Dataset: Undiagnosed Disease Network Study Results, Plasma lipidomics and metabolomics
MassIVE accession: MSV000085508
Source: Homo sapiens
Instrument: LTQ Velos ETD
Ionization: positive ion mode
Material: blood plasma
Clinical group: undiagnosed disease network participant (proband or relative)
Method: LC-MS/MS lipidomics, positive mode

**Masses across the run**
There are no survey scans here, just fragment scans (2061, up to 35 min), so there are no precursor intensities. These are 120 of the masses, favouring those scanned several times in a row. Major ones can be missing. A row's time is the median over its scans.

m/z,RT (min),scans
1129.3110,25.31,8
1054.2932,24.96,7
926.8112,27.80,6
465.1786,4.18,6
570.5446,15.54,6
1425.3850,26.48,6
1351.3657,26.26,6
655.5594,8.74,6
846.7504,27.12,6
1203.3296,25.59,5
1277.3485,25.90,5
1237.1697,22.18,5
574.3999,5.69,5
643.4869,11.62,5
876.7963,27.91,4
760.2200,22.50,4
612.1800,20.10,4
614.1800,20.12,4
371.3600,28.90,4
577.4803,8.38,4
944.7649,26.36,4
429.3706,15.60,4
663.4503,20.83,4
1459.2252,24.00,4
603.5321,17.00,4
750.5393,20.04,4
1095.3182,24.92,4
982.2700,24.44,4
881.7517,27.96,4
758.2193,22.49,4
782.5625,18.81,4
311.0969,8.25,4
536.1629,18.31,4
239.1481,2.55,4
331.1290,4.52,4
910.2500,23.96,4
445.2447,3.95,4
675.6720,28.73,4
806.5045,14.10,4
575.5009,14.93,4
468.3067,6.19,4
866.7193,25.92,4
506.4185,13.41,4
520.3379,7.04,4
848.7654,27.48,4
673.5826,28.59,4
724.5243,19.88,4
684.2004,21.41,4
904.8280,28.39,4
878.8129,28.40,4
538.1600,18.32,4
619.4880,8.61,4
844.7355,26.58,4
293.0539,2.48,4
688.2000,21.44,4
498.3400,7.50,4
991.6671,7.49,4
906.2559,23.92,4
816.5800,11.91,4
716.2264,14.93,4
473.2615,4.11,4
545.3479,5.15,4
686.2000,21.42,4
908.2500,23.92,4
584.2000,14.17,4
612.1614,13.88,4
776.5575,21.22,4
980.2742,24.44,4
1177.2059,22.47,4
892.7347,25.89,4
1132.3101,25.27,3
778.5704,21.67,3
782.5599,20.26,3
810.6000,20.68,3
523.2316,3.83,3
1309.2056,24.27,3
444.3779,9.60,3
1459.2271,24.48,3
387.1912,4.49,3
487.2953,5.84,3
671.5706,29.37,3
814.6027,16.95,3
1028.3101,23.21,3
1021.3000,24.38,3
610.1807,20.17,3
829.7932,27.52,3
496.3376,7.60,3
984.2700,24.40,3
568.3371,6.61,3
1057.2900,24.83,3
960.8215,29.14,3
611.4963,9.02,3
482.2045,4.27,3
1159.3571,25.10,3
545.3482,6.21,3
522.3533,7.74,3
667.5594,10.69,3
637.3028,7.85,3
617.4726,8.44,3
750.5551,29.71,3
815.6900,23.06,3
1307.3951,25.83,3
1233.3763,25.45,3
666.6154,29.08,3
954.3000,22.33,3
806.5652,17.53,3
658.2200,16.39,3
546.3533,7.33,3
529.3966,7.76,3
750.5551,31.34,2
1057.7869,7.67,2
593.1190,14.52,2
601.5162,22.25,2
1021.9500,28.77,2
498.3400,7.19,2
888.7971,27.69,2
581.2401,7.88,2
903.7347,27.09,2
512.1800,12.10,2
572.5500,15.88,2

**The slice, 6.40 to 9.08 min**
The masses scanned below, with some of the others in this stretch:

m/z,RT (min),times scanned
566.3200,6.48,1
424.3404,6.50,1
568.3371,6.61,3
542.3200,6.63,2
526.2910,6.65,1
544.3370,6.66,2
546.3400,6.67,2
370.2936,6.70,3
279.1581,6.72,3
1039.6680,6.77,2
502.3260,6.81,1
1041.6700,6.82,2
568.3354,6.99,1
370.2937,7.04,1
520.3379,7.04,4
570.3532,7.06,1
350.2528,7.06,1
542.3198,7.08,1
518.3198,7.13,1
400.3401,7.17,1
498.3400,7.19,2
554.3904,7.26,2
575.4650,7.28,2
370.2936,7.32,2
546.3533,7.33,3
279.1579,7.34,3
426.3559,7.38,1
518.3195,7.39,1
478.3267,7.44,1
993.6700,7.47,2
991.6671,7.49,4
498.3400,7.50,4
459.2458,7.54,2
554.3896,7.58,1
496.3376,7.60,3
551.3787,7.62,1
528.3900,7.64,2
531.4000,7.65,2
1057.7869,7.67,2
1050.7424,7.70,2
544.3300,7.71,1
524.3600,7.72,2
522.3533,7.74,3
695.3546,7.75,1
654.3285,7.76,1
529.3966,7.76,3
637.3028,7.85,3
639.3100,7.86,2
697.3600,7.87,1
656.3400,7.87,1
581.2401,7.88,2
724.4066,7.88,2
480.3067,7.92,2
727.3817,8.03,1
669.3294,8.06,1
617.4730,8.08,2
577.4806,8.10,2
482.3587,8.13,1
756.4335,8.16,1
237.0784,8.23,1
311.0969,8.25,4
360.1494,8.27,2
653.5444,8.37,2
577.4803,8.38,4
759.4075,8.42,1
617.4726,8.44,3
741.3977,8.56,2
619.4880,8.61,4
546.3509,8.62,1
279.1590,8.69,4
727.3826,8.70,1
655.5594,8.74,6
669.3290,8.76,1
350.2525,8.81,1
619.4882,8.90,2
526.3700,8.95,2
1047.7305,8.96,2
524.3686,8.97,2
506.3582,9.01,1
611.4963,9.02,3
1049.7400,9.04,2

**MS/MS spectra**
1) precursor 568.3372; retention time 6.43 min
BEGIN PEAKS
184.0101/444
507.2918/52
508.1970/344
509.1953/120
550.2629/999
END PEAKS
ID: Composition C30H51NO7P+; not identified further. This scan alone may not settle the call. Much of the strong signal is not assigned to this ion.

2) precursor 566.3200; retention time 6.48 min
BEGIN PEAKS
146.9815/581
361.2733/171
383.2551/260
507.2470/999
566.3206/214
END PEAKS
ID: Probably LPC 20:4, C28H50NO7P, as [M+Na]+. (p = 0.89).
Assigned peaks:
146.9815 C2H5NaO4P+
361.2733 C23H37O3+
507.2470 C25H41NaO7P+ loss of C3H9N
566.3206 C28H50NNaO7P+ (precursor)

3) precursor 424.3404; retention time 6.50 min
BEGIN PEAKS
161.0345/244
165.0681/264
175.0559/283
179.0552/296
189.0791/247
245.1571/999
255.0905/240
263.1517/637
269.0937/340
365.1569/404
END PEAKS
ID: Ion formula probably C25H46NO4+. This scan alone may not settle the call.

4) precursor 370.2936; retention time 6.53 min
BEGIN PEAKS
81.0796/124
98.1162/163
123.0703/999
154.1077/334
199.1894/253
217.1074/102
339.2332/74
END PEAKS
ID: Ion formula probably C21H40NO4+. This scan alone may not settle the call. Much of the strong signal is not assigned to this ion.

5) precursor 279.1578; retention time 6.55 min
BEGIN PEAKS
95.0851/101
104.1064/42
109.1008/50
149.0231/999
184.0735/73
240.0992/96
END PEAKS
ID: C16H23O4+; most likely C16H22O4 as [M+H]+. No structure assigned. (p = 0.96). Likely class: Benzene and substituted derivatives.
Assigned peaks:
95.0851 C7H11+
109.1008 C8H13+
149.0231 C8H5O3+

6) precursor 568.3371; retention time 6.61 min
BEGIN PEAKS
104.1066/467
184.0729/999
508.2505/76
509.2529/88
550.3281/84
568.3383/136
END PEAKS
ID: Tentatively the lipid LPC 22:6 (C30H50NO7P, [M+H]+). (p = 0.56).
Assigned peaks:
104.1066 C5H14NO+
184.0729 C5H15NO4P+
550.3281 C30H49NO6P+ loss of H2O
568.3383 C30H51NO7P+ (precursor)

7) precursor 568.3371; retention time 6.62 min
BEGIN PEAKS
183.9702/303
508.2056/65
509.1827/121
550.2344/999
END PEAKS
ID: Composition C30H51NO7P+; not identified further. This scan alone may not settle the call. Much of the strong signal is not assigned to this ion.

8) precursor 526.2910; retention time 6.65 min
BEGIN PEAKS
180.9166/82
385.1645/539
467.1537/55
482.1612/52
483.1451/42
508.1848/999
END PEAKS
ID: Ion formula probably C27H45NO7P+. This scan alone may not settle the call.

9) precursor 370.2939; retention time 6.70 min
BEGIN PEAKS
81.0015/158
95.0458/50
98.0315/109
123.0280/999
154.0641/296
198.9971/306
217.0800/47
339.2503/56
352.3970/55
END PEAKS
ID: Ion formula probably C21H40NO4+. This scan alone may not settle the call. Much of the strong signal is not assigned to this ion.

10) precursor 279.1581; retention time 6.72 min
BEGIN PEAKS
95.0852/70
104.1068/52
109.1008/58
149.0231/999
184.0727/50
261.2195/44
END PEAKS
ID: Tentatively Dibutyl phthalate, CCCCOC(=O)c1ccccc1C(=O)OCCCC or a related isomer (C16H22O4, [M+H]+). (p = 0.50). Likely class: Benzene and substituted derivatives.
Assigned peaks:
95.0852 C7H11+
109.1008 C8H13+
149.0231 C8H5O3+

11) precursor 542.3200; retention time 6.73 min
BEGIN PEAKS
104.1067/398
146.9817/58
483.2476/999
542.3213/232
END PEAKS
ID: C26H50NNaO7P+; most likely C26H50NO7P as [M+Na]+. No structure assigned. (p = 0.97). Likely class: Glycerophospholipids.
Assigned peaks:
104.1067 C5H14NO+
146.9817 C2H5NaO4P+
483.2476 C23H41NaO7P+ loss of C3H9N
542.3213 C26H50NNaO7P+ (precursor)

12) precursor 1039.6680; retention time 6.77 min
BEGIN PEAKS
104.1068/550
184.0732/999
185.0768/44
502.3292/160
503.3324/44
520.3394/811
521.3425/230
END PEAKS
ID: Ion formula probably C52H101N2O14P2+. (p = 0.84). Likely class: Glycerophospholipids.
Assigned peaks:
104.1068 C5H14NO+
184.0732 C5H15NO4P+

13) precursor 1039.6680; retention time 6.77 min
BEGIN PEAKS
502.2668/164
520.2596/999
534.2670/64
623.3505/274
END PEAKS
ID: Ion formula probably C52H101N2O14P2+. This scan alone may not settle the call. Much of the strong signal is not assigned to this ion.

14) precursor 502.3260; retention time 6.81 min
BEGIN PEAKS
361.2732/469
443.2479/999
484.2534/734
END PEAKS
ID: Ion formula probably C26H49NO6P+. This scan alone may not settle the call.

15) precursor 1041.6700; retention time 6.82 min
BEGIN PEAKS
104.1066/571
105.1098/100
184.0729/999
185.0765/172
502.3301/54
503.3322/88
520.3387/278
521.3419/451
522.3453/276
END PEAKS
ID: Ion formula probably C52H101N2O14P2+. What was isolated is the M+2 isotope of that ion. (p = 0.60)

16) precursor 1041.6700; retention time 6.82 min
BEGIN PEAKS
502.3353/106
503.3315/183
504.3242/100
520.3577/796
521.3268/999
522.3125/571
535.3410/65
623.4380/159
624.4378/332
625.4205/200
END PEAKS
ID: Ion formula probably C52H101N2O14P2+. What was isolated is the M+2 isotope of that ion.

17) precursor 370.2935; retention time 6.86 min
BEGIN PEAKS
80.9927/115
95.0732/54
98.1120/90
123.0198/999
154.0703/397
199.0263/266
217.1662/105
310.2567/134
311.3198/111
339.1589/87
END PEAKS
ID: Ion formula probably C21H40NO4+. Much of the strong signal is not assigned to this ion.

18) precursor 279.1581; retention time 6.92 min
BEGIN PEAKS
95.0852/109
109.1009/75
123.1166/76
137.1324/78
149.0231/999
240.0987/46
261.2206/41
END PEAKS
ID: C16H23O4+; most likely C16H22O4 as [M+H]+. No structure assigned. (p = 0.98). Likely class: Benzene and substituted derivatives.
Assigned peaks:
95.0852 C7H11+
109.1009 C8H13+
123.1166 C9H15+
137.1324 C10H17+
149.0231 C8H5O3+

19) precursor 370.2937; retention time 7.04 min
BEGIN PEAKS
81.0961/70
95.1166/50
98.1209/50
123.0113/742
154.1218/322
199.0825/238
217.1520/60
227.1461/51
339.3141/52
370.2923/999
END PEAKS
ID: Ion formula probably C21H40NO4+. This scan alone may not settle the call.

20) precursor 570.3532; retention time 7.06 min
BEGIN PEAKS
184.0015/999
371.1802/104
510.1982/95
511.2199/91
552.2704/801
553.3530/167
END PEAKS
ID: Composition C30H53NO7P+; not identified further. (p = 0.90). Likely class: Glycerophospholipids. This scan alone may not settle the call.
Assigned peaks:
553.3530 C30H52NO6P+•

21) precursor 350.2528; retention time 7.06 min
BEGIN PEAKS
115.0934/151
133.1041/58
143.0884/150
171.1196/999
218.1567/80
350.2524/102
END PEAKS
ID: Ranked ion formulas (unconfirmed): C18H40NOS2+ 0.19. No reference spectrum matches.

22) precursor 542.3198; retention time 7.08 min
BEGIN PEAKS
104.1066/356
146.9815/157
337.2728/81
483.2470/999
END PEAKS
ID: C26H50NNaO7P+; most likely C26H50NO7P as [M+Na]+. No structure assigned. (p = 0.97). Likely class: Glycerophospholipids.
Assigned peaks:
104.1066 C5H14NO+
146.9815 C2H5NaO4P+
337.2728 C21H37O3+
483.2470 C23H41NaO7P+ loss of C3H9N

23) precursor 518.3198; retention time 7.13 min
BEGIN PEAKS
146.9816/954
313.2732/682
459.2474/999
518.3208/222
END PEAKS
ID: Tentatively the lipid LPC 16:0 (C24H50NO7P, [M+Na]+). (p = 0.64).
Assigned peaks:
146.9816 C2H5NaO4P+
313.2732 C19H37O3+
459.2474 C21H41NaO7P+ loss of C3H9N
518.3208 C24H50NNaO7P+ (precursor)

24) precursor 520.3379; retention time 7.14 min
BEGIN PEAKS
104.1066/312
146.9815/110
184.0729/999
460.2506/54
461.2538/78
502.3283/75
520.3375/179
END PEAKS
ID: Elutes with scan 22, and together they fit one molecule, C26H50NO7P, as [M+Na]+ there and [M+H]+ here. Tentatively the lipid LPC 18:2 (C26H50NO7P, [M+H]+). (p = 0.59).
Assigned peaks:
104.1066 C5H14NO+
184.0729 C5H15NO4P+
502.3283 C26H49NO6P+ loss of H2O
520.3375 C26H51NO7P+ (precursor)

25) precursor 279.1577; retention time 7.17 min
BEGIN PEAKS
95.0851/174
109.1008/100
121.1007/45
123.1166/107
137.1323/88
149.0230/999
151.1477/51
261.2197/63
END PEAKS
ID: C16H23O4+; most likely C16H22O4 as [M+H]+. No structure assigned. (p = 0.94). Likely class: Benzene and substituted derivatives.
Assigned peaks:
95.0851 C7H11+
109.1008 C8H13+
121.1007 C9H13+
123.1166 C9H15+
137.1323 C10H17+
149.0230 C8H5O3+
151.1477 C11H19+

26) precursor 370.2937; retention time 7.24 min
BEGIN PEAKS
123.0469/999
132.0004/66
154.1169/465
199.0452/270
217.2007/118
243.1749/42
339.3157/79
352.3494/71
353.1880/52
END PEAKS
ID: Ion formula probably C21H40NO4+. Much of the strong signal is not assigned to this ion.

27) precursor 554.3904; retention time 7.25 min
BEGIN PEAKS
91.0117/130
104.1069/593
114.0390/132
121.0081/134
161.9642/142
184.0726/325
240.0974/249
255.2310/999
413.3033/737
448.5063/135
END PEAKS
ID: Ion formula probably C26H57N3O7P+. This scan alone may not settle the call. (p = 0.67).
Assigned peaks:
104.1069 C5H14NO+
184.0726 C5H15NO4P+
240.0974 C10H14N3O4+
255.2310 C16H31O2+
413.3033 C20H46O6P+

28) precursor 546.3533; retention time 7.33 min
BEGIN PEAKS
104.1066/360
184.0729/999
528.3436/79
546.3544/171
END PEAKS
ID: Probably LPC 20:3, C28H52NO7P, as [M+H]+. (p = 0.72).
Assigned peaks:
104.1066 C5H14NO+
184.0729 C5H15NO4P+
528.3436 C28H51NO6P+ loss of H2O
546.3544 C28H53NO7P+ (precursor)

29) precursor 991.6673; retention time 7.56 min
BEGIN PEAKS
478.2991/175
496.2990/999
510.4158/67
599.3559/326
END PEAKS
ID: Composition C48H101N2O14P2+; not identified further. This scan alone may not settle the call.

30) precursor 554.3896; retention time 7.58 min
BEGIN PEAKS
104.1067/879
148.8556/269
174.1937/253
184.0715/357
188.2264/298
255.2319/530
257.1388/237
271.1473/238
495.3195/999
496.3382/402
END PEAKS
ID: Ion formula probably C26H57N3O7P+. This scan alone may not settle the call. (p = 0.71).
Assigned peaks:
104.1067 C5H14NO+
184.0715 C7H10N3O3+
255.2319 C16H31O2+
271.1473 C21H19+
495.3195 C23H48N2O7P+ loss of C3H9N
496.3382 C24H51NO7P+ loss of C2H6N2

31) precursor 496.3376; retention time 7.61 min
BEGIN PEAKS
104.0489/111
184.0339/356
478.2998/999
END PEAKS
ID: Ion formula probably C24H51NO7P+. This ion alone may not settle the call. Much of the strong signal is not assigned to this ion.

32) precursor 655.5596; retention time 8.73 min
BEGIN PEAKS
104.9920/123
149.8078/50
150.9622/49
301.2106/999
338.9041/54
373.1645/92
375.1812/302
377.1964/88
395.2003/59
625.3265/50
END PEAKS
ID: Ion formula probably C38H75N2O6+. This scan alone may not settle the call. (p = 0.74).
Assigned peaks:
301.2106 C15H29N2O4+

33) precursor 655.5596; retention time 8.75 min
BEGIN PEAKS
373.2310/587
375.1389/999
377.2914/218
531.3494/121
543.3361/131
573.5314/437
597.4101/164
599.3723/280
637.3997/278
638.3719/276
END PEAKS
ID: Ion formula probably C38H75N2O6+. This scan alone may not settle the call.

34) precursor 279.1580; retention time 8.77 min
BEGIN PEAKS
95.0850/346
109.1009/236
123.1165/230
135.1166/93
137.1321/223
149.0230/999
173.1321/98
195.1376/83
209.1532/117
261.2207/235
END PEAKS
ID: C16H23O4+; most likely C16H22O4 as [M+H]+. No structure assigned. (p = 0.98). Likely class: Benzene and substituted derivatives.
Assigned peaks:
95.0850 C7H11+
109.1009 C8H13+
123.1165 C9H15+
135.1166 C10H15+
137.1321 C10H17+
149.0230 C8H5O3+
173.1321 C13H17+
195.1376 C12H19O2+ loss of C4H4O2
209.1532 C13H21O2+ loss of C3H2O2

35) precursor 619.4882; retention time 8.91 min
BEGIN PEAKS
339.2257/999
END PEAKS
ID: Ion formula probably C36H68NaO6+. This scan alone may not settle the call. Much of the strong signal is not assigned to this ion.

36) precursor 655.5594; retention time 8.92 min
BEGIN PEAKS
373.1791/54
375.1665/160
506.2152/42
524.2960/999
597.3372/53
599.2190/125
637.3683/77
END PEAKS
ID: Ion formula probably C38H75N2O6+. This scan alone may not settle the call. Much of the strong signal is not assigned to this ion.

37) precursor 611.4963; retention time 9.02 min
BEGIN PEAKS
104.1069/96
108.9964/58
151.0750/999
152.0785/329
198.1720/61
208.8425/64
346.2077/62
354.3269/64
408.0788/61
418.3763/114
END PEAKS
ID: By mass alone: 104.1069 C5H14NO+. Ranked ion formulas (unconfirmed): C35H67N2O6+ 0.27. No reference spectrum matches.

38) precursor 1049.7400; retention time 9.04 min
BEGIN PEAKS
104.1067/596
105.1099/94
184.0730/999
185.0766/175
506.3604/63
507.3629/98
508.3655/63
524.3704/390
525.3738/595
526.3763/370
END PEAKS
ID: Ion formula probably C52H109N2O14P2+. What was isolated is the M+2 isotope of that ion. (p = 0.58)

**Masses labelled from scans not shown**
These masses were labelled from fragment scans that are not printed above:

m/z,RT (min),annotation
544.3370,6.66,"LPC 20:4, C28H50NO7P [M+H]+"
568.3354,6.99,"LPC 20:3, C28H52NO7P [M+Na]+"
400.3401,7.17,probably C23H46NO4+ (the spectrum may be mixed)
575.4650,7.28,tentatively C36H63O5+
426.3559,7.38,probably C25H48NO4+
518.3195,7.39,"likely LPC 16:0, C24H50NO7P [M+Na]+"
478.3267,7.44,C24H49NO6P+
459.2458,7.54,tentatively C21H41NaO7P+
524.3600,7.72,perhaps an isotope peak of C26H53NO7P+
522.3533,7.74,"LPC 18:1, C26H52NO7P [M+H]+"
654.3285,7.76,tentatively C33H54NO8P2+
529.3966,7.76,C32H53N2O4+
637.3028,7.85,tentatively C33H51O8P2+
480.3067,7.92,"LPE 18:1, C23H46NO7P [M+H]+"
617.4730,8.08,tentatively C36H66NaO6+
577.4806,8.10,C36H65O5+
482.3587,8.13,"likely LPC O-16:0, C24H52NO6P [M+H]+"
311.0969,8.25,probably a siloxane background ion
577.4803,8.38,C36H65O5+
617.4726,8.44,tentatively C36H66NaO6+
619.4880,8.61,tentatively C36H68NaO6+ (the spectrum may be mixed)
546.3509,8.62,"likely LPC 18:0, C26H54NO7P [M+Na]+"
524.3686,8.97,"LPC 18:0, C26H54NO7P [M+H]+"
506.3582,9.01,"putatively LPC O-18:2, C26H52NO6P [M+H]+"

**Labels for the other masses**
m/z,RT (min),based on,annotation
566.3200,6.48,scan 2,"likely LPC 20:4, C28H50NO7P [M+Na]+"
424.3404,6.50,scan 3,tentatively C25H46NO4+
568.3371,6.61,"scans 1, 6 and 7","tentatively LPC 22:6, C30H50NO7P [M+H]+"
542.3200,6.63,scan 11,probably C26H50NO7P [M+Na]+
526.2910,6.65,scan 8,tentatively C27H45NO7P+
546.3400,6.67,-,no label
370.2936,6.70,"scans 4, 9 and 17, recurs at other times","tentatively C21H40NO4+ (the spectrum may be mixed) (perhaps background, or a peak's tail)"
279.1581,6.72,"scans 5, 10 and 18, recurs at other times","tentatively Dibutyl phthalate or an isomer, C16H22O4 [M+H]+, usually a lab contaminant (perhaps background, or a peak's tail)"
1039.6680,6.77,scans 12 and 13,tentatively C52H101N2O14P2+
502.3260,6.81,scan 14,tentatively C26H49NO6P+
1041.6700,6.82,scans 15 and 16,perhaps an isotope peak of C52H101N2O14P2+
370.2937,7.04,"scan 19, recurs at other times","tentatively C21H40NO4+ (perhaps background, or a peak's tail)"
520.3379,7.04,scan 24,"tentatively LPC 18:2, C26H50NO7P [M+H]+"
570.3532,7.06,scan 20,probably C30H53NO7P+
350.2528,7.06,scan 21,no label
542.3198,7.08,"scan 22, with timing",probably [M+Na]+ of the molecule that gives 520.3379 (tentatively LPC 18:2)
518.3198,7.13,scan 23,"tentatively LPC 16:0, C24H50NO7P [M+Na]+"
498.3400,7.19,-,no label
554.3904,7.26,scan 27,tentatively C26H57N3O7P+
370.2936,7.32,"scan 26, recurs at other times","tentatively C21H40NO4+ (the spectrum may be mixed) (perhaps background, or a peak's tail)"
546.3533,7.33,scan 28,"likely LPC 20:3, C28H52NO7P [M+H]+"
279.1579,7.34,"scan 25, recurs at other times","probably C16H22O4 [M+H]+ (perhaps background, or a peak's tail)"
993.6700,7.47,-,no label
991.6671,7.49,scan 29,probably C48H101N2O14P2+
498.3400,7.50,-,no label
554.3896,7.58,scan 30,tentatively C26H57N3O7P+
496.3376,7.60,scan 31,tentatively C24H51NO7P+ (the spectrum may be mixed)
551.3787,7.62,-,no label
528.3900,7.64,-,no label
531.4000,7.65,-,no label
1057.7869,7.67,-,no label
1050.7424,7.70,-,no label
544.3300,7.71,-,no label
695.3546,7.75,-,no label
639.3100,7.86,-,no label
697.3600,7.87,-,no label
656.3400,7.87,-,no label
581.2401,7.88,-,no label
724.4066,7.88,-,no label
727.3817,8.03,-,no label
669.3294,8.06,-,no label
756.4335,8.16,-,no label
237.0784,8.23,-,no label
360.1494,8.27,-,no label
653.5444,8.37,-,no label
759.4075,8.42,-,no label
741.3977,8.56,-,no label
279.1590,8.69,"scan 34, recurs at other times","probably C16H22O4 [M+H]+ (perhaps background, or a peak's tail)"
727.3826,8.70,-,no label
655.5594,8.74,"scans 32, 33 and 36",tentatively C38H75N2O6+
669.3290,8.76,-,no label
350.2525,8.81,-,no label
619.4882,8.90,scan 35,tentatively C36H68NaO6+ (the spectrum may be mixed)
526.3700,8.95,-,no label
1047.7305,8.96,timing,probably [2M+H]+ of the molecule that gives 524.3686 (LPC 18:0)
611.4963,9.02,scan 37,no label
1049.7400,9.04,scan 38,perhaps an isotope peak of C52H109N2O14P2+

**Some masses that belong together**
- At 7.04 min, 2 masses probably come from one molecule, tentatively LPC 18:2 (C26H50NO7P): 520.3379 [M+H]+ and 542.3198 [M+Na]+.
- At 8.97 min, 2 masses probably come from one molecule, LPC 18:0 (C26H54NO7P): 524.3686 [M+H]+ and 1047.7305 [2M+H]+.